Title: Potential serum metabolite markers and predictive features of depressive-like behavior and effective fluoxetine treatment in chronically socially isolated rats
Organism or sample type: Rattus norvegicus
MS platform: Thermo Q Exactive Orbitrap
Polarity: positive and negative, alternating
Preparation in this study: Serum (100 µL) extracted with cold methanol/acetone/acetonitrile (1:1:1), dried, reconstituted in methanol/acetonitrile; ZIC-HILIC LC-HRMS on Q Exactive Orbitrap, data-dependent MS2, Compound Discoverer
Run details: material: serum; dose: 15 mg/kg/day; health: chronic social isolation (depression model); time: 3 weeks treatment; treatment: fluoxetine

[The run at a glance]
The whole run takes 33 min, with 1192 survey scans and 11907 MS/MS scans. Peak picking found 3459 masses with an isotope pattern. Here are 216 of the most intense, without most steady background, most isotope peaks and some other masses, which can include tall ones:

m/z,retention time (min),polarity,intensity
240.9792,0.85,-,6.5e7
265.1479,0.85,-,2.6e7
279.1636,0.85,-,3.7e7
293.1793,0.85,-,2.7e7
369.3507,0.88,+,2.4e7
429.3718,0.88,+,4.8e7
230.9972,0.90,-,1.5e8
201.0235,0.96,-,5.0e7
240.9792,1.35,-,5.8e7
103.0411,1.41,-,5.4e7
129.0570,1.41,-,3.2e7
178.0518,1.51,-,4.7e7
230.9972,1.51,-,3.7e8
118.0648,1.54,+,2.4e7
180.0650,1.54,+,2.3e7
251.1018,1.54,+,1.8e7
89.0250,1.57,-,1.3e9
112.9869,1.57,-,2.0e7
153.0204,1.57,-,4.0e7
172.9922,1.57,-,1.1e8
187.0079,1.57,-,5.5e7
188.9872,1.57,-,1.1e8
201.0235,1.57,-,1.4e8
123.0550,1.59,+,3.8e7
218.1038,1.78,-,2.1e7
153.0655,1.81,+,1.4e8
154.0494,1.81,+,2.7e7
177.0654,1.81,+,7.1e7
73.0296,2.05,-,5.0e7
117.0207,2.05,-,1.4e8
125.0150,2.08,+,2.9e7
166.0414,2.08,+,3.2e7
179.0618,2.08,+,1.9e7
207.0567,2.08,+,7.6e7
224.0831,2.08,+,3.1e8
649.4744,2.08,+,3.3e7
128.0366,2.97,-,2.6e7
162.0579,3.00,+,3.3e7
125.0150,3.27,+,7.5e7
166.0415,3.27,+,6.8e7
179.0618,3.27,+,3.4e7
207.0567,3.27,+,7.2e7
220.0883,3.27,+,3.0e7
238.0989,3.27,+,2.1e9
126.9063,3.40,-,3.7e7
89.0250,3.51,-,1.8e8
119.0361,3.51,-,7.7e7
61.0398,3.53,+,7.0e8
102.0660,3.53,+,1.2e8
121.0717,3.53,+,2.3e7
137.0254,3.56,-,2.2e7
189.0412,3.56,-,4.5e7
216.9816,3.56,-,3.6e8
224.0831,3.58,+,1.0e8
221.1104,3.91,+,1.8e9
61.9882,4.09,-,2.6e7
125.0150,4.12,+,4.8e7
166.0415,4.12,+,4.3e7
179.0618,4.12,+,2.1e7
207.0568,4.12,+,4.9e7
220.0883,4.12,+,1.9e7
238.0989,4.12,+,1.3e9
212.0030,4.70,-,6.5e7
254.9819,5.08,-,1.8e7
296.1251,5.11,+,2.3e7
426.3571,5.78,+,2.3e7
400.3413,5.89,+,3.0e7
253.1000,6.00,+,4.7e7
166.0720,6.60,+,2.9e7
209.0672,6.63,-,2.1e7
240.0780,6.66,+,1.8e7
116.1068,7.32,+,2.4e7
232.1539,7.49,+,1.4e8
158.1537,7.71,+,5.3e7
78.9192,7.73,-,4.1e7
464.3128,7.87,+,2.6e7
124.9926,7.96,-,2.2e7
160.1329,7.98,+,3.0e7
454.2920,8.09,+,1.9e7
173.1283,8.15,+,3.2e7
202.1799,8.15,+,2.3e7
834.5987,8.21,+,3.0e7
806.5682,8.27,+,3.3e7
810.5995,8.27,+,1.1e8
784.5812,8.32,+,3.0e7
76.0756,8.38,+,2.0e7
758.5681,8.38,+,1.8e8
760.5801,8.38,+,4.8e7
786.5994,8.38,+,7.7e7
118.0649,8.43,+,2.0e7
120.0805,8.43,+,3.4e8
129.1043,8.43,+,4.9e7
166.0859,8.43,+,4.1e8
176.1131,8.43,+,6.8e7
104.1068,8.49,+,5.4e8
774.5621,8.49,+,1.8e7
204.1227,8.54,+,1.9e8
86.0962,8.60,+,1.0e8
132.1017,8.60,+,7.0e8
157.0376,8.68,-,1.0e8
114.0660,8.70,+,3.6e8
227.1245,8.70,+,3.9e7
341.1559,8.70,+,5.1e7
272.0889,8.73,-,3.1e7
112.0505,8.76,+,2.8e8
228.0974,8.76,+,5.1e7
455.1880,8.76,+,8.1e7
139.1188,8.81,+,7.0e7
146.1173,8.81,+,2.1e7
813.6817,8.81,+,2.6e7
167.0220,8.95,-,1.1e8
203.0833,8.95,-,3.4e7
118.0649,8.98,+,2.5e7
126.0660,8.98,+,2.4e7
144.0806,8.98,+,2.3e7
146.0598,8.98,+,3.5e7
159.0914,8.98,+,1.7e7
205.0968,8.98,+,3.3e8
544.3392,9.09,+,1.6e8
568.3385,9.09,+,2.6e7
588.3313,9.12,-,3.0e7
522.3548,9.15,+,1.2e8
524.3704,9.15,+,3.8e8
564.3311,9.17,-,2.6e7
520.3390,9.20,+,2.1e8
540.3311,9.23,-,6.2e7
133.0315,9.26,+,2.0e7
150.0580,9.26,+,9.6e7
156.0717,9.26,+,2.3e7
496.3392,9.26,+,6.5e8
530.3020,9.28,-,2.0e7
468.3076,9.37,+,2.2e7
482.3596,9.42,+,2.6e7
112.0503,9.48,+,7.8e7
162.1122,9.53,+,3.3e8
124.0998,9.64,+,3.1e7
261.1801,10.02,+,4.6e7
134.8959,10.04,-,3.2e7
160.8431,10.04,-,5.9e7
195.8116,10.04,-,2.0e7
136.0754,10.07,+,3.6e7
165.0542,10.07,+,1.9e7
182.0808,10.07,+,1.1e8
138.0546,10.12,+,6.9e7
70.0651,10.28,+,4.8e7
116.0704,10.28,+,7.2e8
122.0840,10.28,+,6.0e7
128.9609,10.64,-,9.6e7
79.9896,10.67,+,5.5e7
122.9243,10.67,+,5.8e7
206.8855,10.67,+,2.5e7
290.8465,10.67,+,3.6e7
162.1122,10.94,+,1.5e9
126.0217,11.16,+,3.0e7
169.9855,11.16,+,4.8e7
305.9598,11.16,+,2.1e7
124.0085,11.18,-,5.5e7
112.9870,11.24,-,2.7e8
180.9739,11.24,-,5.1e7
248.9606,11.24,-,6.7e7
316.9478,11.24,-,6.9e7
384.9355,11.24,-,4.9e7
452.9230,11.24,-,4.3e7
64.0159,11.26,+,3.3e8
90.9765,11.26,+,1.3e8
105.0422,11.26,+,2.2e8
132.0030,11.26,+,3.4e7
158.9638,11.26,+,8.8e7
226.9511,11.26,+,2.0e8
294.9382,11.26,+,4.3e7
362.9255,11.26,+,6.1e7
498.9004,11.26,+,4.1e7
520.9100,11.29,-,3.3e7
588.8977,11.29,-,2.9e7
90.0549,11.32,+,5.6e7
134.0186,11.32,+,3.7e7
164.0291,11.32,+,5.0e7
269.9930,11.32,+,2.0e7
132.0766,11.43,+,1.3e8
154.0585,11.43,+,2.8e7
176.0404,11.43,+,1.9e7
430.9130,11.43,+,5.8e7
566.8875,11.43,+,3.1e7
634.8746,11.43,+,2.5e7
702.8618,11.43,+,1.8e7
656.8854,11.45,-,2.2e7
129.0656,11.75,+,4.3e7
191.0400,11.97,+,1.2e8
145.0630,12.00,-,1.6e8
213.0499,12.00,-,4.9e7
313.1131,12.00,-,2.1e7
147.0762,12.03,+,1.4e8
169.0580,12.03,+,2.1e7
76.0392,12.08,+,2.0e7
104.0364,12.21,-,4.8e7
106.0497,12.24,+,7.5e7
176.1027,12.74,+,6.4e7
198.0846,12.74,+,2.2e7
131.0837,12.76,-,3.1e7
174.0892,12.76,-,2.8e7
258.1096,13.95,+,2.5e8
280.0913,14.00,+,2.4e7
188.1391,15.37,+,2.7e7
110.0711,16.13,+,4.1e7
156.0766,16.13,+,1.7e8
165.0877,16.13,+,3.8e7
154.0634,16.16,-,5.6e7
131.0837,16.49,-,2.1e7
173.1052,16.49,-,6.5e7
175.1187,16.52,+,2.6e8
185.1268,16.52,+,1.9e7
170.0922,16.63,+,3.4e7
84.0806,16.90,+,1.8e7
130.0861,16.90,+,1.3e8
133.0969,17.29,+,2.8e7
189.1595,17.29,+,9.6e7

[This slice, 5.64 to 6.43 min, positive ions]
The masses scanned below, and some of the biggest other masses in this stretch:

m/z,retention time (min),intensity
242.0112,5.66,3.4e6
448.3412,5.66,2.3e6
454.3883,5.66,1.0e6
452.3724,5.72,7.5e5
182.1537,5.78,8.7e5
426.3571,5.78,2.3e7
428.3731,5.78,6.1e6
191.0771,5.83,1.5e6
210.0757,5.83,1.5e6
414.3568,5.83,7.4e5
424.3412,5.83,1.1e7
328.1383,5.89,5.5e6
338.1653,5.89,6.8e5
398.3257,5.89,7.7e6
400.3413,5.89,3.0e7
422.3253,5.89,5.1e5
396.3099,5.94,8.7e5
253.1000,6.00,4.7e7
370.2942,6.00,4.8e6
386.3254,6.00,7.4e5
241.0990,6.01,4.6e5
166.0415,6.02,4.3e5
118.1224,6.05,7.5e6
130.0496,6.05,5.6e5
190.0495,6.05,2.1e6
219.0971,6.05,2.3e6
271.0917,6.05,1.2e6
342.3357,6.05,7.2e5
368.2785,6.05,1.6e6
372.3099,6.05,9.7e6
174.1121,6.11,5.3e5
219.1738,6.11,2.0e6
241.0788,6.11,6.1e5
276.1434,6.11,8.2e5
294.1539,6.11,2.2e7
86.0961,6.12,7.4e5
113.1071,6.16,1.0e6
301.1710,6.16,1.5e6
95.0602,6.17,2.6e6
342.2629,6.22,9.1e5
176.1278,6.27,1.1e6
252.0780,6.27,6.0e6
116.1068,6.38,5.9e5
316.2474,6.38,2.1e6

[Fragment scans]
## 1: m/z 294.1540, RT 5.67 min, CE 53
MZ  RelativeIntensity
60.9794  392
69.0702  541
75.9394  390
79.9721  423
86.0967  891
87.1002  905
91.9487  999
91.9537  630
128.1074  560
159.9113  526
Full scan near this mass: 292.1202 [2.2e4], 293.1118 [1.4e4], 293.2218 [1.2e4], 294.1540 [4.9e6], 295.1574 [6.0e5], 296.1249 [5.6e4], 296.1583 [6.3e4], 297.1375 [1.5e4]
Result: Ion formula probably C12H24NO7+. This scan alone may not settle the call. Some main peaks are unassigned, so the spectrum may be mixed.

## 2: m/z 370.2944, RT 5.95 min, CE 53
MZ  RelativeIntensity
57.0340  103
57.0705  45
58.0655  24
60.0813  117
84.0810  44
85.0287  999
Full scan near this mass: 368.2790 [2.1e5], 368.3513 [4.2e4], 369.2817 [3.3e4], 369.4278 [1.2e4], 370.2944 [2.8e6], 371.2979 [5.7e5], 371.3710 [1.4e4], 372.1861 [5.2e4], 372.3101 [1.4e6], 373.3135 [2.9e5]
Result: Ion formula C21H40NO4+; adduct and structure open. Likely class: Fatty Acyls.
Annotated peaks: m/z 57.0340 C3H5O+ | m/z 57.0705 C4H9+ | m/z 60.0813 C3H10N+ | m/z 84.0810 C5H10N+ | m/z 85.0287 C4H5O2+

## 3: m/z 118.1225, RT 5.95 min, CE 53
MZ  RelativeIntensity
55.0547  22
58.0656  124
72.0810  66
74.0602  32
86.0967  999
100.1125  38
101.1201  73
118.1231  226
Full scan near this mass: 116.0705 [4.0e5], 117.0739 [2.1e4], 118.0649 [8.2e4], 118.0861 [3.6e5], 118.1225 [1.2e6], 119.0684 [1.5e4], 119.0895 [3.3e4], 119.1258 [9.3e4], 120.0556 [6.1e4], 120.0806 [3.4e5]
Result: Ion formula C6H16NO+; adduct and structure open.
Annotated peaks: m/z 58.0656 C3H8N+ loss of C3H8O | m/z 72.0810 C4H10N+ loss of C2H6O | m/z 86.0967 C5H12N+ loss of CH4O | m/z 118.1231 C6H16NO+ precursor

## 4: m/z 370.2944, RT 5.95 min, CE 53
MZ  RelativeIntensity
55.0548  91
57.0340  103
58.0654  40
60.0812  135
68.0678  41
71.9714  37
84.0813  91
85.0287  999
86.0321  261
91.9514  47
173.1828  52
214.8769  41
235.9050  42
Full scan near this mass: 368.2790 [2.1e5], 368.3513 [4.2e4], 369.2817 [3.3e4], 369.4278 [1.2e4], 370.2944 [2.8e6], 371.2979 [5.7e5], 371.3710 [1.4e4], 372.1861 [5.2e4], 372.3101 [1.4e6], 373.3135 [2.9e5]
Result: Ion formula C21H40NO4+; adduct and structure open. Likely class: Fatty Acyls.
Annotated peaks: m/z 55.0548 C4H7+ | m/z 57.0340 C3H5O+ | m/z 60.0812 C3H10N+ | m/z 84.0813 C5H10N+ | m/z 85.0287 C4H5O2+

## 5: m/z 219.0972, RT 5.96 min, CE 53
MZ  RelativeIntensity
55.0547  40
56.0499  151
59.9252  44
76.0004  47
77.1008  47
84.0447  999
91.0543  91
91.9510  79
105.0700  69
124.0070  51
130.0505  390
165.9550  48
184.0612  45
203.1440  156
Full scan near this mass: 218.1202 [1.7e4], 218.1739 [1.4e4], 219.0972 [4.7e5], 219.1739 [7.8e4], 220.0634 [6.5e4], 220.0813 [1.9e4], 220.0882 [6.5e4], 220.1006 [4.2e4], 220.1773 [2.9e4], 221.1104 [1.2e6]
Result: Ion C8H15N2O5+, likely [M+H]+ of C8H14N2O5; structure open. Likely class: Carboxylic acids and derivatives.
Annotated peaks: m/z 55.0547 C4H7+ | m/z 56.0499 C3H6N+ | m/z 84.0447 C4H6NO+ | m/z 91.0543 C7H7+ | m/z 130.0505 C5H8NO3+ loss of C3H7NO2 | m/z 184.0612 C8H10NO4+ loss of H2O + NH3

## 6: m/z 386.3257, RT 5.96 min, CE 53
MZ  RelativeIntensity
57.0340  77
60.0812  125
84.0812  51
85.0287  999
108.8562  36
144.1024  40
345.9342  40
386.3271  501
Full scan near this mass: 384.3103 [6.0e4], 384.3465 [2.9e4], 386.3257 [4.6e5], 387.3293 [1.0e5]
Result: Ion formula C22H44NO4+; adduct and structure open. Likely class: Fatty Acyls.
Annotated peaks: m/z 57.0340 C3H5O+ | m/z 60.0812 C3H10N+ | m/z 84.0812 C5H10N+ | m/z 85.0287 C4H5O2+ | m/z 144.1024 C7H14NO2+ | m/z 386.3271 C22H44NO4+ precursor

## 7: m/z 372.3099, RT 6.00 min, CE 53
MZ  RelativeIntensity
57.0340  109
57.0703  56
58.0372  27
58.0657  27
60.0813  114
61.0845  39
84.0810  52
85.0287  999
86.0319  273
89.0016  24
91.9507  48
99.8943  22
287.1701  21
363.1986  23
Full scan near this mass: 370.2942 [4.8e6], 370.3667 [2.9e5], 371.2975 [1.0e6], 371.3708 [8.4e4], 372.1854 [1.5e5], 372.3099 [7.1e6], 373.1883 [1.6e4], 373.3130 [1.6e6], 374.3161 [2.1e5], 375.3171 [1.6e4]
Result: [M+H]+ of C21H41NO4. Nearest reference: CAR 14:0; the fit is partial. (acylcarnitine).
Annotated peaks: m/z 57.0340 C3H5O+ | m/z 57.0703 C4H9+ | m/z 58.0657 C3H8N+ | m/z 60.0813 C3H10N+ | m/z 85.0287 C4H5O2+

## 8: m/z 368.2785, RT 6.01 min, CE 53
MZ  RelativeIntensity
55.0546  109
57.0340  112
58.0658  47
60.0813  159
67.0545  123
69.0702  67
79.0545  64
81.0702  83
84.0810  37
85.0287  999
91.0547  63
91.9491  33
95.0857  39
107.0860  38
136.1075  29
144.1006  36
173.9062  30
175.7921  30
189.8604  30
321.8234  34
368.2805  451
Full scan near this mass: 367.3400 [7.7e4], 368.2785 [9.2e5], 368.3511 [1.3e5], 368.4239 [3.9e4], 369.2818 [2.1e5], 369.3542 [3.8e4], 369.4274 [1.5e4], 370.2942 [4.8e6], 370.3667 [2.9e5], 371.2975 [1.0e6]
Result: Ion formula C21H38NO4+; adduct and structure open. Likely class: Fatty Acyls.
Annotated peaks: m/z 55.0546 C4H7+ | m/z 57.0340 C3H5O+ | m/z 58.0658 C3H8N+ | m/z 60.0813 C3H10N+ | m/z 67.0545 C5H7+ | m/z 69.0702 C5H9+ | m/z 79.0545 C6H7+ | m/z 81.0702 C6H9+ | m/z 85.0287 C4H5O2+ | m/z 91.0547 C7H7+ | m/z 368.2805 C21H38NO4+ precursor

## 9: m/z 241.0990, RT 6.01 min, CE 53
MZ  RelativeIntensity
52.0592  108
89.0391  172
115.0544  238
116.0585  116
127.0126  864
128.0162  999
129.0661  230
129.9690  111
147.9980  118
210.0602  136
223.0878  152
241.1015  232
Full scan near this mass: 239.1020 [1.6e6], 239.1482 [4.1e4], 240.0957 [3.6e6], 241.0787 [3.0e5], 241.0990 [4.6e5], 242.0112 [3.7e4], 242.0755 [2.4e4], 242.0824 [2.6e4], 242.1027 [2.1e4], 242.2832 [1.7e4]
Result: No formula scored well. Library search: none.

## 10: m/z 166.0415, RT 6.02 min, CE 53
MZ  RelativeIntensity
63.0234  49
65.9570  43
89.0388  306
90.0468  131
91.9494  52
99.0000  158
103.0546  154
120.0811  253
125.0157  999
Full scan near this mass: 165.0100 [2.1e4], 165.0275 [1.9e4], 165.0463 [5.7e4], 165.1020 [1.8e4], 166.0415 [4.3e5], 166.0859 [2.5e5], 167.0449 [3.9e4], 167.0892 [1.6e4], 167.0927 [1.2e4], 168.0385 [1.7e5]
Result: Ion formula C9H9ClN+; adduct and structure open. Likely class: Benzene and substituted derivatives.
Annotated peaks: m/z 63.0234 C5H3+ | m/z 89.0388 C7H5+ loss of C2H4ClN | m/z 90.0468 C7H6+• | m/z 99.0000 C5H4Cl+ loss of C4H5N | m/z 103.0546 C8H7+ loss of CH2ClN | m/z 125.0157 C7H6Cl+ loss of C2H3N

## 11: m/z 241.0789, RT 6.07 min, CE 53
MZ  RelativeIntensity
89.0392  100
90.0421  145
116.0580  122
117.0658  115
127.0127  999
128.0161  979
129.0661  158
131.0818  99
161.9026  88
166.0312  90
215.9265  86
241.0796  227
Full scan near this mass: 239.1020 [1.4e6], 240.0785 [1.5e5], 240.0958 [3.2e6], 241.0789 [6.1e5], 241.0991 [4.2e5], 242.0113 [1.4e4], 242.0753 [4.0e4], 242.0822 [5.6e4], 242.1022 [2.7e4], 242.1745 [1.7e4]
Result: Comes out with scan 5, and the two masses fit one molecule, C8H14N2O5, as [M+H]+ there and [M+Na]+ here. That would make the ion C8H14N2NaO5+.
Annotated peaks: m/z 89.0392 C7H5+ | m/z 117.0658 C4H9N2O2+ | m/z 127.0127 C2H4N2NaO3+ | m/z 129.0661 C5H9N2O2+ | m/z 131.0818 C5H11N2O2+ | m/z 241.0796 C8H14N2NaO5+ precursor

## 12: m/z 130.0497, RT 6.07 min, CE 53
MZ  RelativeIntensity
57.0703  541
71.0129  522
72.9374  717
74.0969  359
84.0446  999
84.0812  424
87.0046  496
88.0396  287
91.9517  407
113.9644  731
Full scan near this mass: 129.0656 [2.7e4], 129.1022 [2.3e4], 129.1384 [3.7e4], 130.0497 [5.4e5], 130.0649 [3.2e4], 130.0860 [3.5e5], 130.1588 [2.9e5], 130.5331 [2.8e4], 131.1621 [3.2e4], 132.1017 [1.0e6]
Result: Ion formula C5H8NO3+; adduct and structure open. Some main peaks are unassigned, so the spectrum may be mixed. The spectrum may be mixed.

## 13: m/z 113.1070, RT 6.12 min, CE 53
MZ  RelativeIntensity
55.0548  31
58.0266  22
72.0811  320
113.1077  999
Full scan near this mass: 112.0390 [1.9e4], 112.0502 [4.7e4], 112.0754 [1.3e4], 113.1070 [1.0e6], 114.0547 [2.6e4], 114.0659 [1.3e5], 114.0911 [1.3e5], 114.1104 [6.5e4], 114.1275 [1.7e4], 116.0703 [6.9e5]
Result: Ion formula C6H13N2+; adduct and structure open.
Annotated peaks: m/z 55.0548 C4H7+ loss of C2H6N2 | m/z 72.0811 C4H10N+ loss of C2H3N | m/z 113.1077 C6H13N2+ precursor

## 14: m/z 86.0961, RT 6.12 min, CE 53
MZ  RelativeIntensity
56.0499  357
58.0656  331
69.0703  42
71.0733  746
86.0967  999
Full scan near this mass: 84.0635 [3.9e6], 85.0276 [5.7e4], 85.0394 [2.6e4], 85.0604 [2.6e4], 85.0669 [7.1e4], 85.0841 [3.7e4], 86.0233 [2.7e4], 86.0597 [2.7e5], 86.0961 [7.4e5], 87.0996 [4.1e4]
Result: Ion formula C5H12N+; adduct and structure open. Likely class: Organonitrogen compounds.
Annotated peaks: m/z 56.0499 C3H6N+ loss of C2H6 | m/z 58.0656 C3H8N+ loss of C2H4 | m/z 69.0703 C5H9+ loss of NH3 | m/z 86.0967 C5H12N+ precursor

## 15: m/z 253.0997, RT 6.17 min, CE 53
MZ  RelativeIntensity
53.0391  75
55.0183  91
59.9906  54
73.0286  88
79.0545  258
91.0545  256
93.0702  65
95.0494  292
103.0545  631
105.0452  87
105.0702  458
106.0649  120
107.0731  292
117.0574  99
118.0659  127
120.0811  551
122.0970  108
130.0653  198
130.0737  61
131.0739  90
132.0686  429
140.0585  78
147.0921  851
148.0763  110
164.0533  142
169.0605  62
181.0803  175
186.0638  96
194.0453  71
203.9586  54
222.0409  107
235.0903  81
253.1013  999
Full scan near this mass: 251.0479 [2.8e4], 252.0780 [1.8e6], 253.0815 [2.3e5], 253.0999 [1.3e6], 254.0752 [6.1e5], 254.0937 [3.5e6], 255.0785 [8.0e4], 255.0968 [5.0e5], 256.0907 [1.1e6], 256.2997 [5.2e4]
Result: Ion C12H17N2O2S+, likely [M+H]+ of C12H16N2O2S; structure open. Likely class: Benzene and substituted derivatives.
Annotated peaks: m/z 53.0391 C4H5+ | m/z 55.0183 C3H3O+ | m/z 59.9906 CH2NS+ | m/z 73.0286 C3H5O2+ | m/z 79.0545 C6H7+ | m/z 91.0545 C7H7+ | m/z 93.0702 C7H9+ | m/z 95.0494 C6H7O+ | m/z 103.0545 C8H7+ | m/z 105.0452 C6H5N2+ | m/z 105.0702 C8H9+ | m/z 106.0649 C7H8N+ | m/z 107.0731 C7H9N+• | m/z 117.0574 C8H7N+• | m/z 118.0659 C8H8N+ | m/z 120.0811 C8H10N+ | m/z 122.0970 C8H12N+ | m/z 130.0653 C9H8N+ | m/z 131.0739 C9H9N+• | m/z 132.0686 C8H8N2+• | m/z 147.0921 C9H11N2+ | m/z 148.0763 C9H10NO+ | m/z 164.0533 C9H10NS+ loss of C3H7NO2 | m/z 181.0803 C9H13N2S+ loss of C3H4O2 | m/z 235.0903 C12H15N2OS+ loss of H2O | m/z 253.1013 C12H17N2O2S+ precursor

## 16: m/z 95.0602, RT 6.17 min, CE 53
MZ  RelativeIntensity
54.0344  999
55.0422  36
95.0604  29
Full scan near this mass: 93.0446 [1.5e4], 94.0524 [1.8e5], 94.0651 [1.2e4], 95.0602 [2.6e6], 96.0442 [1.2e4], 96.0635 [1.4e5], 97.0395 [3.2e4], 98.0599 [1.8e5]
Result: Ion formula C5H7N2+; adduct and structure open.
Annotated peaks: m/z 54.0344 C3H4N+ loss of C2H3N | m/z 95.0604 C5H7N2+ precursor

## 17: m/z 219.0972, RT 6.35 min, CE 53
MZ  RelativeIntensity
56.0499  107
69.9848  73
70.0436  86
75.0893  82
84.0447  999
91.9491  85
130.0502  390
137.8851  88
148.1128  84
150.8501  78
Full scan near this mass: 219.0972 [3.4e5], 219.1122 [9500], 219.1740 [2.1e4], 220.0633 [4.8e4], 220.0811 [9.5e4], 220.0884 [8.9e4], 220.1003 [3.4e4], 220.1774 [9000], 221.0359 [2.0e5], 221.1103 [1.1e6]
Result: [M+H]+ of C8H14N2O5; best candidate, uncertain: CC(NC(=O)CCC(N)C(=O)O)C(=O)O. Likely class: Carboxylic acids and derivatives. This scan alone may not settle the call.
Ranked candidates for C8H14N2O5 [M+H]+: CC(NC(=O)CCC(N)C(=O)O)C(=O)O 54% | Alanine glutamate, CC(N)C(=O)NC(CCC(=O)O)C(=O)O 10% | not listed 36%
Annotated peaks: m/z 56.0499 C3H6N+ | m/z 84.0447 C4H6NO+ | m/z 130.0502 C5H8NO3+ loss of C3H7NO2

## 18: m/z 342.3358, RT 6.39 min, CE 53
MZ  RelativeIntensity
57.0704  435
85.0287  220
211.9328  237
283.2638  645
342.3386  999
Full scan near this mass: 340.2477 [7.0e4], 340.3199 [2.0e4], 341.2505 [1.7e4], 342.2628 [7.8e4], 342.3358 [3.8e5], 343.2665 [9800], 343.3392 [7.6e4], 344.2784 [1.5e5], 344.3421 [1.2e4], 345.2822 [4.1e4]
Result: Ion formula C21H44NO2+; adduct and structure open.
Ranked candidates for C21H44NO2 [M]+: hexadecanoylcholine, CCCCCCCCCCCCCCCC(=O)OCC[N+](C)(C)C 24% | not listed 76%
Annotated peaks: m/z 57.0704 C4H9+ | m/z 85.0287 C4H5O2+ | m/z 283.2638 C18H35O2+ loss of C3H9N | m/z 342.3386 C21H44NO2+ precursor

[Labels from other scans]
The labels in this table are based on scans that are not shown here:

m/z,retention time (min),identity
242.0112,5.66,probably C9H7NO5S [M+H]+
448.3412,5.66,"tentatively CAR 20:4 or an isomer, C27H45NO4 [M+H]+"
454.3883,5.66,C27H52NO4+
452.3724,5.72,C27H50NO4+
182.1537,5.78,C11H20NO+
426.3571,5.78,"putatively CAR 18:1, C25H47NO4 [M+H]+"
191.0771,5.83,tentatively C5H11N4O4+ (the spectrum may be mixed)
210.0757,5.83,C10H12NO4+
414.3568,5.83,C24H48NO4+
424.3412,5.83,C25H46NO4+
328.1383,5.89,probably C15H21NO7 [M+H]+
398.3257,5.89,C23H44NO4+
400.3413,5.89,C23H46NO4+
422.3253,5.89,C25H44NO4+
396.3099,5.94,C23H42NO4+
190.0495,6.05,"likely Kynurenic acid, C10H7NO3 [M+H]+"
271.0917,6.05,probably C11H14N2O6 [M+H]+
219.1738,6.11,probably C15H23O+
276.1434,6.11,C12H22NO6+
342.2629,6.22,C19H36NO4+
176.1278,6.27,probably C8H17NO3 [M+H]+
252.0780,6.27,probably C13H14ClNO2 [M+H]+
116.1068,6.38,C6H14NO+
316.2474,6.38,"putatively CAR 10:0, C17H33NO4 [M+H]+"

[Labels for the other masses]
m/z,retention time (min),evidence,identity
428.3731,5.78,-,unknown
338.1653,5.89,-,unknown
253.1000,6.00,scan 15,probably C12H16N2O2S [M+H]+
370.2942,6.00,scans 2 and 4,C21H40NO4+
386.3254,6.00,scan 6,C22H44NO4+
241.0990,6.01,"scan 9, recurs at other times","unknown (perhaps background, or a peak's tail)"
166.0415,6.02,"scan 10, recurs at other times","C9H9ClN+ (perhaps background, or a peak's tail)"
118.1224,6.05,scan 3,C6H16NO+
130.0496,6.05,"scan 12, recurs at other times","probably C5H8NO3+ (the spectrum may be mixed) (perhaps background, or a peak's tail)"
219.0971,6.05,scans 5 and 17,"tentatively CC(NC(=O)CCC(N)C(=O)O)C(=O)O, C8H14N2O5 [M+H]+"
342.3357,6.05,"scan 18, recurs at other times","C21H44NO2+ (perhaps background, or a peak's tail)"
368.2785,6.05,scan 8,C21H38NO4+
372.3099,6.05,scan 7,"tentatively CAR 14:0 or an isomer, C21H41NO4 [M+H]+"
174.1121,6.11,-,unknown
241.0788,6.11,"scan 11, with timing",probably [M+Na]+ of the molecule that gives 219.0971 (tentatively CC(NC(=O)CCC(N)C(=O)O)C(=O)O)
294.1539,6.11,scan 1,tentatively C12H24NO7+ (the spectrum may be mixed)
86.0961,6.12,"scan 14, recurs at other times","C5H12N+ (perhaps background, or a peak's tail)"
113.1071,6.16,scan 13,C6H13N2+
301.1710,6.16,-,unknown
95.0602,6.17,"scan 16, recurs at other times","C5H7N2+ (perhaps background, or a peak's tail)"

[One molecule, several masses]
- At 6.05 min, 2 masses probably come from one molecule, tentatively CC(NC(=O)CCC(N)C(=O)O)C(=O)O (C8H14N2O5): 219.0971 [M+H]+ and 241.0788 [M+Na]+.